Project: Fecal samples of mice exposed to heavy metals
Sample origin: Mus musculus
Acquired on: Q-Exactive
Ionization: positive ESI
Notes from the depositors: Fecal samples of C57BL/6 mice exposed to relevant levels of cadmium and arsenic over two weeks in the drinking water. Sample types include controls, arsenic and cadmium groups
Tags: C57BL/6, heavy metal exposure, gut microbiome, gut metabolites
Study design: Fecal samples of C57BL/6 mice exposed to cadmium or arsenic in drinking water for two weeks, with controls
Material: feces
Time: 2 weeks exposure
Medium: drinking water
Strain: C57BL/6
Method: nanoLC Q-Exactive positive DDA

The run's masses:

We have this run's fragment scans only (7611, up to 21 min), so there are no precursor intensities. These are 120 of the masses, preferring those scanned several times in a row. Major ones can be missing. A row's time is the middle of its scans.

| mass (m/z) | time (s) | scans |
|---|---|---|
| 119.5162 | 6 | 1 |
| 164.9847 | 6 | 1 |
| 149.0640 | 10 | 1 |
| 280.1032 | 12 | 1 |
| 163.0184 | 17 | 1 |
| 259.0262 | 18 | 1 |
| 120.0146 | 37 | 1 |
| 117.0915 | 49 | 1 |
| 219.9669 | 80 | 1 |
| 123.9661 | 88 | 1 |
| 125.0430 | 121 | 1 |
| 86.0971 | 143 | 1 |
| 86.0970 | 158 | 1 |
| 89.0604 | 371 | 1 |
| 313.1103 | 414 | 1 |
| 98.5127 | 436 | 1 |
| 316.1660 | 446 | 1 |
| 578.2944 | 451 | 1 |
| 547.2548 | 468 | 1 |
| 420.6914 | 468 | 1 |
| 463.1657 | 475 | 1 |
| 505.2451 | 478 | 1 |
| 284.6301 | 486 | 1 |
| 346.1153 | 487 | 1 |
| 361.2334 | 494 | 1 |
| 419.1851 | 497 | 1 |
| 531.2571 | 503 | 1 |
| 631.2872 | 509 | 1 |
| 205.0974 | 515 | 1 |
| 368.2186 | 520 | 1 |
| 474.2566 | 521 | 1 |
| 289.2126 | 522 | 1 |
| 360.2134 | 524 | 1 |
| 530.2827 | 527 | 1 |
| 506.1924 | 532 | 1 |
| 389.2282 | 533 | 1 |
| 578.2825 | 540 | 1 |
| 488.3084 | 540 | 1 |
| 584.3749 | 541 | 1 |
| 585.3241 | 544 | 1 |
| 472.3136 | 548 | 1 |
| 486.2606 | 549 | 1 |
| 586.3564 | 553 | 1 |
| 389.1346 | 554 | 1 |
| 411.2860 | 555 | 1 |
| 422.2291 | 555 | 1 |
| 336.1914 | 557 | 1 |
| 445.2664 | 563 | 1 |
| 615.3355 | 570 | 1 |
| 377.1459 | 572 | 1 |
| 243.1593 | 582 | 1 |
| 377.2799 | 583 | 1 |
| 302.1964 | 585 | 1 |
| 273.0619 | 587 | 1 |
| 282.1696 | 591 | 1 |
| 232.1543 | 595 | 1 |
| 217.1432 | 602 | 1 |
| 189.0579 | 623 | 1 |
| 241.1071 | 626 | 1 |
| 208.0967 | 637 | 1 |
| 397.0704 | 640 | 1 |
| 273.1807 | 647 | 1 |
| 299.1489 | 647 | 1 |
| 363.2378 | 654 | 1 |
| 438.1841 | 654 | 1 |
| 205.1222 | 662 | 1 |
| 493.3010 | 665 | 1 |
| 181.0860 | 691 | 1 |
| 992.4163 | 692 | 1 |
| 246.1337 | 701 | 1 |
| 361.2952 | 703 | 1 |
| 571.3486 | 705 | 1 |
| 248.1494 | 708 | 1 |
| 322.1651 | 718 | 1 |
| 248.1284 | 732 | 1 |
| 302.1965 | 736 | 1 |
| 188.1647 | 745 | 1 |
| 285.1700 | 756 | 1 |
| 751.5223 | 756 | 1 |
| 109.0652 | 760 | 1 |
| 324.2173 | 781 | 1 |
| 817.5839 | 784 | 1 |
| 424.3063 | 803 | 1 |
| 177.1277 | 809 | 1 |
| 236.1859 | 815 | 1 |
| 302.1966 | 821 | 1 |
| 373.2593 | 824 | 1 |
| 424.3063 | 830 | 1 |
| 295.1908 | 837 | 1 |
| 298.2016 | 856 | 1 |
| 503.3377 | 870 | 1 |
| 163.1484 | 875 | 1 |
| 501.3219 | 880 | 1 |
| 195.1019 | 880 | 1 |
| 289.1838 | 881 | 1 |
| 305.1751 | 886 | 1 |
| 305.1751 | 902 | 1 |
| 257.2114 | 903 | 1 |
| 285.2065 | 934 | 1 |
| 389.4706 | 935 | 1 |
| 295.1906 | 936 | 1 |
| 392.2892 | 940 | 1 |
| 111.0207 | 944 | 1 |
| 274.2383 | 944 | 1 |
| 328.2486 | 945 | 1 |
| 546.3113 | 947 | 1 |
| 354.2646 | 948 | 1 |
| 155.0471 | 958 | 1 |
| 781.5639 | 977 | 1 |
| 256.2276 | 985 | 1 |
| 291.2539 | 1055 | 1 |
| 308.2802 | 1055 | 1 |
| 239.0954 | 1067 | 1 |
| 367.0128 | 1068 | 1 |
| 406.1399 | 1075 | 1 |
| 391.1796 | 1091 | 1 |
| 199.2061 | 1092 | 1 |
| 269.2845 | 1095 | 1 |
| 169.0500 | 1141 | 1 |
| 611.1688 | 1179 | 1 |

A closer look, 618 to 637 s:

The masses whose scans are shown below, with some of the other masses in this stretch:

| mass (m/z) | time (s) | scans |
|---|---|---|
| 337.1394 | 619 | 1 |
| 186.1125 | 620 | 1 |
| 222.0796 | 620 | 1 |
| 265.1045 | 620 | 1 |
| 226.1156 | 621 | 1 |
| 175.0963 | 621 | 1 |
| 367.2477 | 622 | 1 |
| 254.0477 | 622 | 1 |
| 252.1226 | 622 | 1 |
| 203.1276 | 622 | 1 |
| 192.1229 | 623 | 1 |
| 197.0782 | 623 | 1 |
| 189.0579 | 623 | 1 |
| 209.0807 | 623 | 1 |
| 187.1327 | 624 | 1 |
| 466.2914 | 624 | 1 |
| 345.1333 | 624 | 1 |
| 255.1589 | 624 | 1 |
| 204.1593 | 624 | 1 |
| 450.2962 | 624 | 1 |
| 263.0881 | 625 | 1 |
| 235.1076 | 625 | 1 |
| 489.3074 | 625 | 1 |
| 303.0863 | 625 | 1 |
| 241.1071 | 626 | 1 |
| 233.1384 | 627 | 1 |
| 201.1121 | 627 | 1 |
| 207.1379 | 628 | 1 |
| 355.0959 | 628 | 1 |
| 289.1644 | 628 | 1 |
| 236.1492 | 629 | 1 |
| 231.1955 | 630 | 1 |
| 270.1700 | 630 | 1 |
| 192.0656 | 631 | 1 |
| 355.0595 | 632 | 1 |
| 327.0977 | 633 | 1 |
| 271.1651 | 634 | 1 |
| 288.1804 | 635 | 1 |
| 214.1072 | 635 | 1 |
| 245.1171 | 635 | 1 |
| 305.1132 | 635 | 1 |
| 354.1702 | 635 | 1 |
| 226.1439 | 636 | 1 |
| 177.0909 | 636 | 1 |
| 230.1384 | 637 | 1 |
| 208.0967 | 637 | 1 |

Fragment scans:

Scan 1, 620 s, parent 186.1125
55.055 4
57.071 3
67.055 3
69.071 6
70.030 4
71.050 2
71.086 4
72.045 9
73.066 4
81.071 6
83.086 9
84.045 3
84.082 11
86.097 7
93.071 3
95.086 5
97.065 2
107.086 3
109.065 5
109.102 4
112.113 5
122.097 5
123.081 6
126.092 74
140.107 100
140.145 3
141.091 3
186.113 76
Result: The ion is C9H16NO3+. A better scan would help confirm this. (p = 0.94).
Annotated peaks:
186.113 C9H16NO3+ (precursor)
140.107 C8H14NO+
126.092 C7H12NO+
123.081 C8H11O+
122.097 C8H12N+
112.113 C7H14N+
109.065 C7H9O+
95.086 C7H11+
86.097 C5H12N+
84.082 C5H10N+
83.086 C6H11+
81.071 C6H9+
72.045 C3H6NO+
71.086 C5H11+
69.071 C5H9+

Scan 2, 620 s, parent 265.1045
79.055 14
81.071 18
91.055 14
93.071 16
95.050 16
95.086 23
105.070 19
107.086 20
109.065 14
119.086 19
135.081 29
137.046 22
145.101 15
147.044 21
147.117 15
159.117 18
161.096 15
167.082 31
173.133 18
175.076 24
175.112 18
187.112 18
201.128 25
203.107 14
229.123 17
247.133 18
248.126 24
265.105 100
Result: Likely formula C12H18O5 ([M+Na]+, ion C12H18NaO5+). Another ion of the same compound would help confirm this. (p = 0.79).
Annotated peaks:
265.105 C12H18NaO5+ (precursor)
175.076 C11H11O2+
161.096 C11H13O+
147.117 C11H15+
147.044 C9H7O2+
145.101 C11H13+
135.081 C9H11O+
119.086 C9H11+
109.065 C7H9O+
107.086 C8H11+
105.070 C8H9+
95.086 C7H11+
95.050 C6H7O+
93.071 C7H9+
91.055 C7H7+
81.071 C6H9+
79.055 C6H7+

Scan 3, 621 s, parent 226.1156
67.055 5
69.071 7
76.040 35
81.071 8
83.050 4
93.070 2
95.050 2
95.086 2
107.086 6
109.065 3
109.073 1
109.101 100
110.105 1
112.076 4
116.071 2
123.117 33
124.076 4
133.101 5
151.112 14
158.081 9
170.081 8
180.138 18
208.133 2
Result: Fragments with one fitting formula: 76.040 C2H6NO2+, 69.071 C5H9+, 67.055 C5H7+. Formula: undetermined. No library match.

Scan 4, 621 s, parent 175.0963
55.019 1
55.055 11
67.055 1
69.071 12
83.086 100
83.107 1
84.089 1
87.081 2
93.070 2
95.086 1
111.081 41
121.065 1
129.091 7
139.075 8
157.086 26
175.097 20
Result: C8H14O4, seen as [M+H]+. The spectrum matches Suberic acid, C(CCCCCC(=O)O)C(=O)O (MSI level 2).
Annotated peaks:
175.097 C8H15O4+ (precursor)
157.086 C8H13O3+
139.075 C8H11O2+
129.091 C7H13O2+
121.065 C8H9O+
111.081 C7H11O+
95.086 C7H11+
93.070 C7H9+
87.081 C5H11O+
83.086 C6H11+
69.071 C5H9+
67.055 C5H7+
55.055 C4H7+
55.019 C3H3O+

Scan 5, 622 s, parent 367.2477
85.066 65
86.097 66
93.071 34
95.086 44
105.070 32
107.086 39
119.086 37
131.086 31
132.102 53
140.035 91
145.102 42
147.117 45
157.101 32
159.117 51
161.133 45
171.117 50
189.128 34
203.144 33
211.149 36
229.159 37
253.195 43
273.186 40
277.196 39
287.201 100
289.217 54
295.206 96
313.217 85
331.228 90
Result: Losses from the precursor: 2 H2O to 331.228, 3 H2O to 313.217. Fragments with one fitting formula: 171.117 C13H15+, 161.133 C12H17+, 159.117 C12H15+, 157.101 C12H13+, 147.117 C11H15+, 145.102 C11H13+, 140.035 C6H6NO3+, 131.086 C10H11+, 119.086 C9H11+, 107.086 C8H11+, 105.070 C8H9+, 95.086 C7H11+, 93.071 C7H9+, 86.097 C5H12N+, 85.066 C5H9O+. Commonly read as 86.097 (leucine or isoleucine immonium), though other structures fit. Formula: undetermined. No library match.

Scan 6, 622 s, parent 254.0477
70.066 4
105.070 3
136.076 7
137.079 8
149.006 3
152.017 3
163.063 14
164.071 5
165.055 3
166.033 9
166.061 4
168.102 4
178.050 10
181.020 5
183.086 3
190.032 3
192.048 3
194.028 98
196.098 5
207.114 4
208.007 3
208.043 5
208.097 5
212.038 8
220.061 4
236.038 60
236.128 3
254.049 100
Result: Likely metal adduct ion. (p = 0.58)

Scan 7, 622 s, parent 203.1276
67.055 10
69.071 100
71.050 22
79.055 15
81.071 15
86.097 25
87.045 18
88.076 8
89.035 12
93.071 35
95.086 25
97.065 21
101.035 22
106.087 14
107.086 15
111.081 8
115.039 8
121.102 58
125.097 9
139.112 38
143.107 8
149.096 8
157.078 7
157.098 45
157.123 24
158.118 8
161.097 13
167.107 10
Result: Losses from the precursor: CH2O2 to 157.123, CH2O2 + H2O to 139.112. Fragments with one fitting formula: 115.039 C5H7O3+, 111.081 C7H11O+, 97.065 C6H9O+, 95.086 C7H11+, 87.045 C4H7O2+, 86.097 C5H12N+, 81.071 C6H9+, 71.050 C4H7O+, 69.071 C5H9+, 67.055 C5H7+. Commonly read as 86.097 (leucine or isoleucine immonium), though other structures fit. Formula: undetermined. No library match.

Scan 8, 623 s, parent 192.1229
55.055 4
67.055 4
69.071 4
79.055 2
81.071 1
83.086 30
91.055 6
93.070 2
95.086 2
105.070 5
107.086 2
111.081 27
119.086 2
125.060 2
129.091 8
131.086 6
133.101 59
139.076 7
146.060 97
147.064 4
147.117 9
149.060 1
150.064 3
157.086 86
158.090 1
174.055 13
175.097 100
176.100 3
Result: Elutes with scan 4, and the two masses fit one molecule, C8H14O4, as [M+H]+ there and [M+NH4]+ here. [M+NH4]+ of C8H14O4, probably Suberic acid, O=C(O)CCCCCCC(=O)O. (p = 0.80). Likely class: Fatty Acyls.
Ranked candidates for C8H14O4 [M+NH4]+:
Suberic acid, O=C(O)CCCCCCC(=O)O, p=0.80
other, p=0.20
Annotated peaks:
175.097 C8H15O4+
157.086 C8H13O3+
139.076 C8H11O2+
129.091 C7H13O2+
111.081 C7H11O+
91.055 C7H7+
83.086 C6H11+
69.071 C5H9+
67.055 C5H7+

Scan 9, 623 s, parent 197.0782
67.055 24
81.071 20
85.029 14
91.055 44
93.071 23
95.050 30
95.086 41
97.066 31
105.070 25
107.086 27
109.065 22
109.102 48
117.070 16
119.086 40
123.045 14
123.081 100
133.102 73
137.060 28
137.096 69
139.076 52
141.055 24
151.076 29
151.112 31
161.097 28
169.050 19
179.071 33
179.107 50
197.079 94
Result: Appears at about the same time as scan 4, and together they fit one molecule, C8H14O4, as [M+H]+ there and [M+Na]+ here. So this ion is probably C8H14NaO4+.
Annotated peaks:
197.079 C8H14NaO4+ (precursor)
141.055 C7H9O3+
139.076 C8H11O2+
137.060 C8H9O2+
123.081 C8H11O+
123.045 C7H7O2+
109.065 C7H9O+
105.070 C8H9+
97.066 C6H9O+
95.086 C7H11+
95.050 C6H7O+
93.071 C7H9+
91.055 C7H7+
85.029 C4H5O2+
81.071 C6H9+
67.055 C5H7+

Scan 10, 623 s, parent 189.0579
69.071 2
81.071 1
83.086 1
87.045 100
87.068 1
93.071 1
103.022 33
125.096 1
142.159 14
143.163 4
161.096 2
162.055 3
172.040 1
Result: Fragments with one fitting formula: 87.045 C4H7O2+. Formula: undetermined. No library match.

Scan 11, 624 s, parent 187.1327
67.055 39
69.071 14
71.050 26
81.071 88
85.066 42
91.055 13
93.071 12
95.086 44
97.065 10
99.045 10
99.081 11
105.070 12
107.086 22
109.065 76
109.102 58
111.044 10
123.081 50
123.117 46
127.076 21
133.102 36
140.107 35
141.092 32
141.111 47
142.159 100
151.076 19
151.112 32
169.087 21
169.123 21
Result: Likely formula C10H18O3 ([M+H]+, ion C10H19O3+). (p = 0.78).
Annotated peaks:
169.123 C10H17O2+
151.112 C10H15O+
141.092 C8H13O2+
133.102 C10H13+
127.076 C7H11O2+
123.117 C9H15+
123.081 C8H11O+
109.102 C8H13+
109.065 C7H9O+
107.086 C8H11+
105.070 C8H9+
99.081 C6H11O+
99.045 C5H7O2+
97.065 C6H9O+
95.086 C7H11+
93.071 C7H9+
91.055 C7H7+
85.066 C5H9O+
81.071 C6H9+
71.050 C4H7O+
69.071 C5H9+
67.055 C5H7+

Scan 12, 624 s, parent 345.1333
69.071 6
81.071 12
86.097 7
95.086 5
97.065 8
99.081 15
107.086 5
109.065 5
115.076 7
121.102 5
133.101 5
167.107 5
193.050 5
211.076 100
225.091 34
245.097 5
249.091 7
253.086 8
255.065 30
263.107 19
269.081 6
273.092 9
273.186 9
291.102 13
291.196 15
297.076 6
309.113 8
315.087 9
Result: Likely formula C19H20O6 ([M+H]+, ion C19H21O6+). (p = 0.79).
Ranked candidates for C19H20O6 [M+H]+:
carpinontriol B, O=C1CCc2ccc(O)c(c2)-c2cc(ccc2O)CC(O)C(O)C1O, p=0.09
O=C1CC(O)Cc2ccc(O)c(c2)-c2cc(ccc2O)CC(O)C1O, p=0.05
Carpinontriol A, O=C1CC(O)C(O)Cc2ccc(O)c(c2)-c2cc(ccc2O)CC1O, p=0.04
other, p=0.82
Annotated peaks:
315.087 C17H15O6+
309.113 C19H17O4+
297.076 C17H13O5+
291.102 C19H15O3+
273.092 C19H13O2+
269.081 C16H13O4+
263.107 C18H15O2+
255.065 C15H11O4+
253.086 C16H13O3+
249.091 C17H13O2+
245.097 C18H13O+
225.091 C15H13O2+
211.076 C14H11O2+
193.050 C10H9O4+
167.107 C10H15O2+
133.101 C10H13+
121.102 C9H13+
115.076 C6H11O2+
109.065 C7H9O+
107.086 C8H11+
99.081 C6H11O+
97.065 C6H9O+
95.086 C7H11+
81.071 C6H9+
69.071 C5H9+

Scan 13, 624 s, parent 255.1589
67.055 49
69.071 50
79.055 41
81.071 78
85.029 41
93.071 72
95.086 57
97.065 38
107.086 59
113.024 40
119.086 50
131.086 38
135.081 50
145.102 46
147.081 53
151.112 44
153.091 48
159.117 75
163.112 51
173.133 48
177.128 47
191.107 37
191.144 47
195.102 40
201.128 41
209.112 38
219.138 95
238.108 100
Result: Likely formula C14H22O4 ([M+H]+, ion C14H23O4+). (p = 0.80).
Annotated peaks:
219.138 C14H19O2+
201.128 C14H17O+
195.102 C11H15O3+
191.144 C13H19O+
191.107 C12H15O2+
177.128 C12H17O+
173.133 C13H17+
163.112 C11H15O+
159.117 C12H15+
153.091 C9H13O2+
151.112 C10H15O+
145.102 C11H13+
135.081 C9H11O+
131.086 C10H11+
119.086 C9H11+
113.024 C5H5O3+
107.086 C8H11+
97.065 C6H9O+
95.086 C7H11+
93.071 C7H9+
85.029 C4H5O2+
81.071 C6H9+
79.055 C6H7+
69.071 C5H9+
67.055 C5H7+

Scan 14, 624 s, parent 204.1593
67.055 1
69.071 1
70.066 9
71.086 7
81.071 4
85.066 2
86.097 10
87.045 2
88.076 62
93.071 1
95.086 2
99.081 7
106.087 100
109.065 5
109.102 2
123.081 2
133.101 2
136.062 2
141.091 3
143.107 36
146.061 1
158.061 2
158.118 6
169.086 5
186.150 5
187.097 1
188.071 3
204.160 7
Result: [M+H]+ of C10H21NO3, probably N,N-bis(2-hydroxyethyl)hexanamide, CCCCCC(=O)N(CCO)CCO. (p = 0.74). Likely class: Fatty Acyls.
Ranked candidates for C10H21NO3 [M+H]+:
N,N-bis(2-hydroxyethyl)hexanamide, CCCCCC(=O)N(CCO)CCO, p=0.74
other, p=0.26
Annotated peaks:
204.160 C10H22NO3+ (precursor)
186.150 C10H20NO2+
158.118 C8H16NO2+
143.107 C8H15O2+
109.065 C7H9O+
106.087 C4H12NO2+
99.081 C6H11O+
88.076 C4H10NO+
86.097 C5H12N+
71.086 C5H11+
70.066 C4H8N+

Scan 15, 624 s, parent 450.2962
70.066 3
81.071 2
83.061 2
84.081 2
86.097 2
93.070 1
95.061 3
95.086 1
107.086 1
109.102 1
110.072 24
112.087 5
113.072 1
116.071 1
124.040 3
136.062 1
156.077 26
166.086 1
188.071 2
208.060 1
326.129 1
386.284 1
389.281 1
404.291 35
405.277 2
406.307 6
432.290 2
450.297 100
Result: Likely formula C24H39N3O5 ([M+H]+, ion C24H40N3O5+). (p = 0.71). Likely class: Carboxylic acids and derivatives.
Annotated peaks:
450.297 C24H40N3O5+ (precursor)
432.290 C24H38N3O4+
406.307 C23H40N3O3+
405.277 C23H37N2O4+
404.291 C23H38N3O3+
188.071 C11H10NO2+
156.077 C6H10N3O2+
124.040 C6H6NO2+
113.072 C5H9N2O+
112.087 C5H10N3+
110.072 C5H8N3+
95.086 C7H11+
95.061 C5H7N2+
86.097 C5H12N+
84.081 C5H10N+
83.061 C4H7N2+
81.071 C6H9+
70.066 C4H8N+

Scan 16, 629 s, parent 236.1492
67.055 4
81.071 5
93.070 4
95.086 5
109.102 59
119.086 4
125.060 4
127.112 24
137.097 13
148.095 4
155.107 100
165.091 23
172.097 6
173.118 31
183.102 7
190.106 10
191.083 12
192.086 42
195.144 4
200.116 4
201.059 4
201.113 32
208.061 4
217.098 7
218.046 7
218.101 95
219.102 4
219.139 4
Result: Likely formula C10H18O5 ([M+NH4]+, ion C10H22NO5+). (p = 0.92).
Ranked candidates for C10H18O5 [M+NH4]+:
2-Hydroxydecanedioic acid, O=C(O)CCCCCCCC(O)C(=O)O, p=0.53
other, p=0.47
Annotated peaks:
201.113 C10H17O4+
183.102 C10H15O3+
173.118 C9H17O3+
172.097 C8H14NO3+
165.091 C10H13O2+
155.107 C9H15O2+
137.097 C9H13O+
127.112 C8H15O+
109.102 C8H13+
95.086 C7H11+
81.071 C6H9+
67.055 C5H7+

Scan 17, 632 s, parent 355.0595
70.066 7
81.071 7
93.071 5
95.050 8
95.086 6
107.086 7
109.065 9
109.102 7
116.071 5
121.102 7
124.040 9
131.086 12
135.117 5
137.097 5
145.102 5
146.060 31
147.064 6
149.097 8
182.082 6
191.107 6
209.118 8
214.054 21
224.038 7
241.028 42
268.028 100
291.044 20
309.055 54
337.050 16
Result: Formula C14H14N2O7S ([M+H]+), rings plus double bonds: 9. No structure assigned.
Annotated peaks:
337.050 C14H13N2O6S+
309.055 C13H13N2O5S+
291.044 C13H11N2O4S+
268.028 C11H10NO5S+
241.028 C9H9N2O4S+
224.038 C10H10NO3S+
214.054 C9H12NO3S+
191.107 C12H15O2+
182.082 C9H12NO3+
149.097 C10H13O+
146.060 C9H8NO+
145.102 C11H13+
131.086 C10H11+
124.040 C6H6NO2+
116.071 C5H10NO2+
109.065 C7H9O+
107.086 C8H11+
95.086 C7H11+
95.050 C6H7O+
93.071 C7H9+
81.071 C6H9+
70.066 C4H8N+

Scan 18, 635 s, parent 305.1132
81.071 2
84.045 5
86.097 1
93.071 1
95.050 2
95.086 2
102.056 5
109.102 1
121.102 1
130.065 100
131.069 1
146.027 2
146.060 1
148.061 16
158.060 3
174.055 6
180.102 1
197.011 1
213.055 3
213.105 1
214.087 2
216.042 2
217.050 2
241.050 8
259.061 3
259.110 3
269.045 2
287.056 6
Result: [M+H]+ of C15H16N2O5. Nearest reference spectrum Indole-3-acetyl-L-glutamic acid, O=C(O)CCC(NC(=O)Cc1c[nH]c2ccccc12)C(=O)O; the fit is partial, so an isomer is as likely. Class: Organic acids and derivatives / Carboxylic acids and derivatives.
Annotated peaks:
214.087 C13H12NO2+
158.060 C10H8NO+
148.061 C5H10NO4+
130.065 C9H8N+
102.056 C4H8NO2+
84.045 C4H6NO+

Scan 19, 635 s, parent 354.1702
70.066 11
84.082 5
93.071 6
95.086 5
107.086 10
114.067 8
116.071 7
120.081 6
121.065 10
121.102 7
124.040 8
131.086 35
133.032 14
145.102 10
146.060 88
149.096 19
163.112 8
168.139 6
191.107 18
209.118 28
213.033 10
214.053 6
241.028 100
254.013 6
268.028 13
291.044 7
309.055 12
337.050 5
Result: Best ion formula, uncertain: C21H24NO4+. (p = 0.80).
Annotated peaks:
209.118 C12H17O3+
191.107 C12H15O2+
168.139 C10H18NO+
163.112 C11H15O+
149.096 C10H13O+
146.060 C9H8NO+
145.102 C11H13+
131.086 C10H11+
124.040 C6H6NO2+
121.102 C9H13+
121.065 C8H9O+
120.081 C8H10N+
116.071 C5H10NO2+
107.086 C8H11+
95.086 C7H11+
93.071 C7H9+
84.082 C5H10N+
70.066 C4H8N+

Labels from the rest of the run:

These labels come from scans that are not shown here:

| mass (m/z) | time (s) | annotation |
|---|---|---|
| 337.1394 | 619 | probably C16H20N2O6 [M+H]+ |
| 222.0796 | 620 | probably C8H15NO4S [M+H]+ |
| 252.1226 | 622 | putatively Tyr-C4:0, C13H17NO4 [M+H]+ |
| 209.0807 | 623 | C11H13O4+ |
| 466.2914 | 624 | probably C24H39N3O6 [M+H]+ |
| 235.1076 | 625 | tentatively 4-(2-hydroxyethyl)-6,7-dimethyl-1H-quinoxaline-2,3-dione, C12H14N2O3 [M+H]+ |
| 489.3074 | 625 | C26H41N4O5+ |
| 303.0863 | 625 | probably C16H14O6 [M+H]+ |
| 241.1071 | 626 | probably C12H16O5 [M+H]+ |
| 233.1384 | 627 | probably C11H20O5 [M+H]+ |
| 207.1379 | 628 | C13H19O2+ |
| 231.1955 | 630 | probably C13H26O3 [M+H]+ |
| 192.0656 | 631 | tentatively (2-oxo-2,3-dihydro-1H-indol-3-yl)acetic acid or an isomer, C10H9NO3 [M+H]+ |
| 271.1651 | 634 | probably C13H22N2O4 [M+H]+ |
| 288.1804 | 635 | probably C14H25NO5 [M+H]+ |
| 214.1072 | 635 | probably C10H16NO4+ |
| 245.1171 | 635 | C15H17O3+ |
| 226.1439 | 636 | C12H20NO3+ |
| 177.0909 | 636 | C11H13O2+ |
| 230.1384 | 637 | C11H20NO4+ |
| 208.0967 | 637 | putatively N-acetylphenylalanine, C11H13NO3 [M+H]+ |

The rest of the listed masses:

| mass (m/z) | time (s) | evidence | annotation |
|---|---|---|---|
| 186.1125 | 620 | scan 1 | probably C9H16NO3+ |
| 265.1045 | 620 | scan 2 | probably C12H18O5 [M+Na]+ |
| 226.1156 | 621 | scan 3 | unlabelled |
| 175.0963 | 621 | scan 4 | putatively Suberic acid, C8H14O4 [M+H]+ |
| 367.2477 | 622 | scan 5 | unlabelled |
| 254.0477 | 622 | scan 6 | probably a metal adduct ion |
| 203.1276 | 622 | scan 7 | unlabelled |
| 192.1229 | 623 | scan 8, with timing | probably [M+NH4]+ of the molecule that gives 175.0963 (putatively Suberic acid) |
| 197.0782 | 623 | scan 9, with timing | probably [M+Na]+ of the molecule that gives 175.0963 (putatively Suberic acid) |
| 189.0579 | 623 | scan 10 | unlabelled |
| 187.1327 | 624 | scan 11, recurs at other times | probably C10H18O3 [M+H]+ (perhaps background, or a peak's tail) |
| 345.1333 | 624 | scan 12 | probably C19H20O6 [M+H]+ |
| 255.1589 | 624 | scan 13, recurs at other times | probably C14H22O4 [M+H]+ (perhaps background, or a peak's tail) |
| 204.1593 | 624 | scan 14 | likely N,N-bis(2-hydroxyethyl)hexanamide, C10H21NO3 [M+H]+, usually a lab contaminant |
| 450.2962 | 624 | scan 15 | probably C24H39N3O5 [M+H]+ |
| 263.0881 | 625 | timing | probably [M+Na]+ of the molecule that gives 241.1071 (C12H16O5) |
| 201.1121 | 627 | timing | probably [M+H-H2O]+ of the molecule that gives 236.1492 (C10H18O5) |
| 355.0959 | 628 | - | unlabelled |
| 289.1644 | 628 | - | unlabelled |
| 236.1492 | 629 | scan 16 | probably C10H18O5 [M+NH4]+ |
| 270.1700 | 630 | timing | probably [M+H-H2O]+ of the molecule that gives 288.1804 (C14H25NO5) |
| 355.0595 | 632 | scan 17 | probably C14H14N2O7S [M+H]+ |
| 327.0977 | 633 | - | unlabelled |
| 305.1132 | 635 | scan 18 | tentatively Indole-3-acetyl-L-glutamic acid or an isomer, C15H16N2O5 [M+H]+ |
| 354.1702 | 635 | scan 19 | tentatively C21H24NO4+ |

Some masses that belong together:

- At 621 s, 3 masses probably come from one molecule, putatively Suberic acid (C8H14O4): 175.0963 [M+H]+, 197.0782 [M+Na]+ and 192.1229 [M+NH4]+.
- At 626 s, 2 masses probably come from one molecule, C12H16O5: 241.1071 [M+H]+ and 263.0881 [M+Na]+.
- At 629 s, 2 masses probably come from one molecule, C10H18O5: 236.1492 [M+NH4]+ and 201.1121 [M+H-H2O]+.
- At 635 s, 2 masses probably come from one molecule, C14H25NO5: 288.1804 [M+H]+ and 270.1700 [M+H-H2O]+.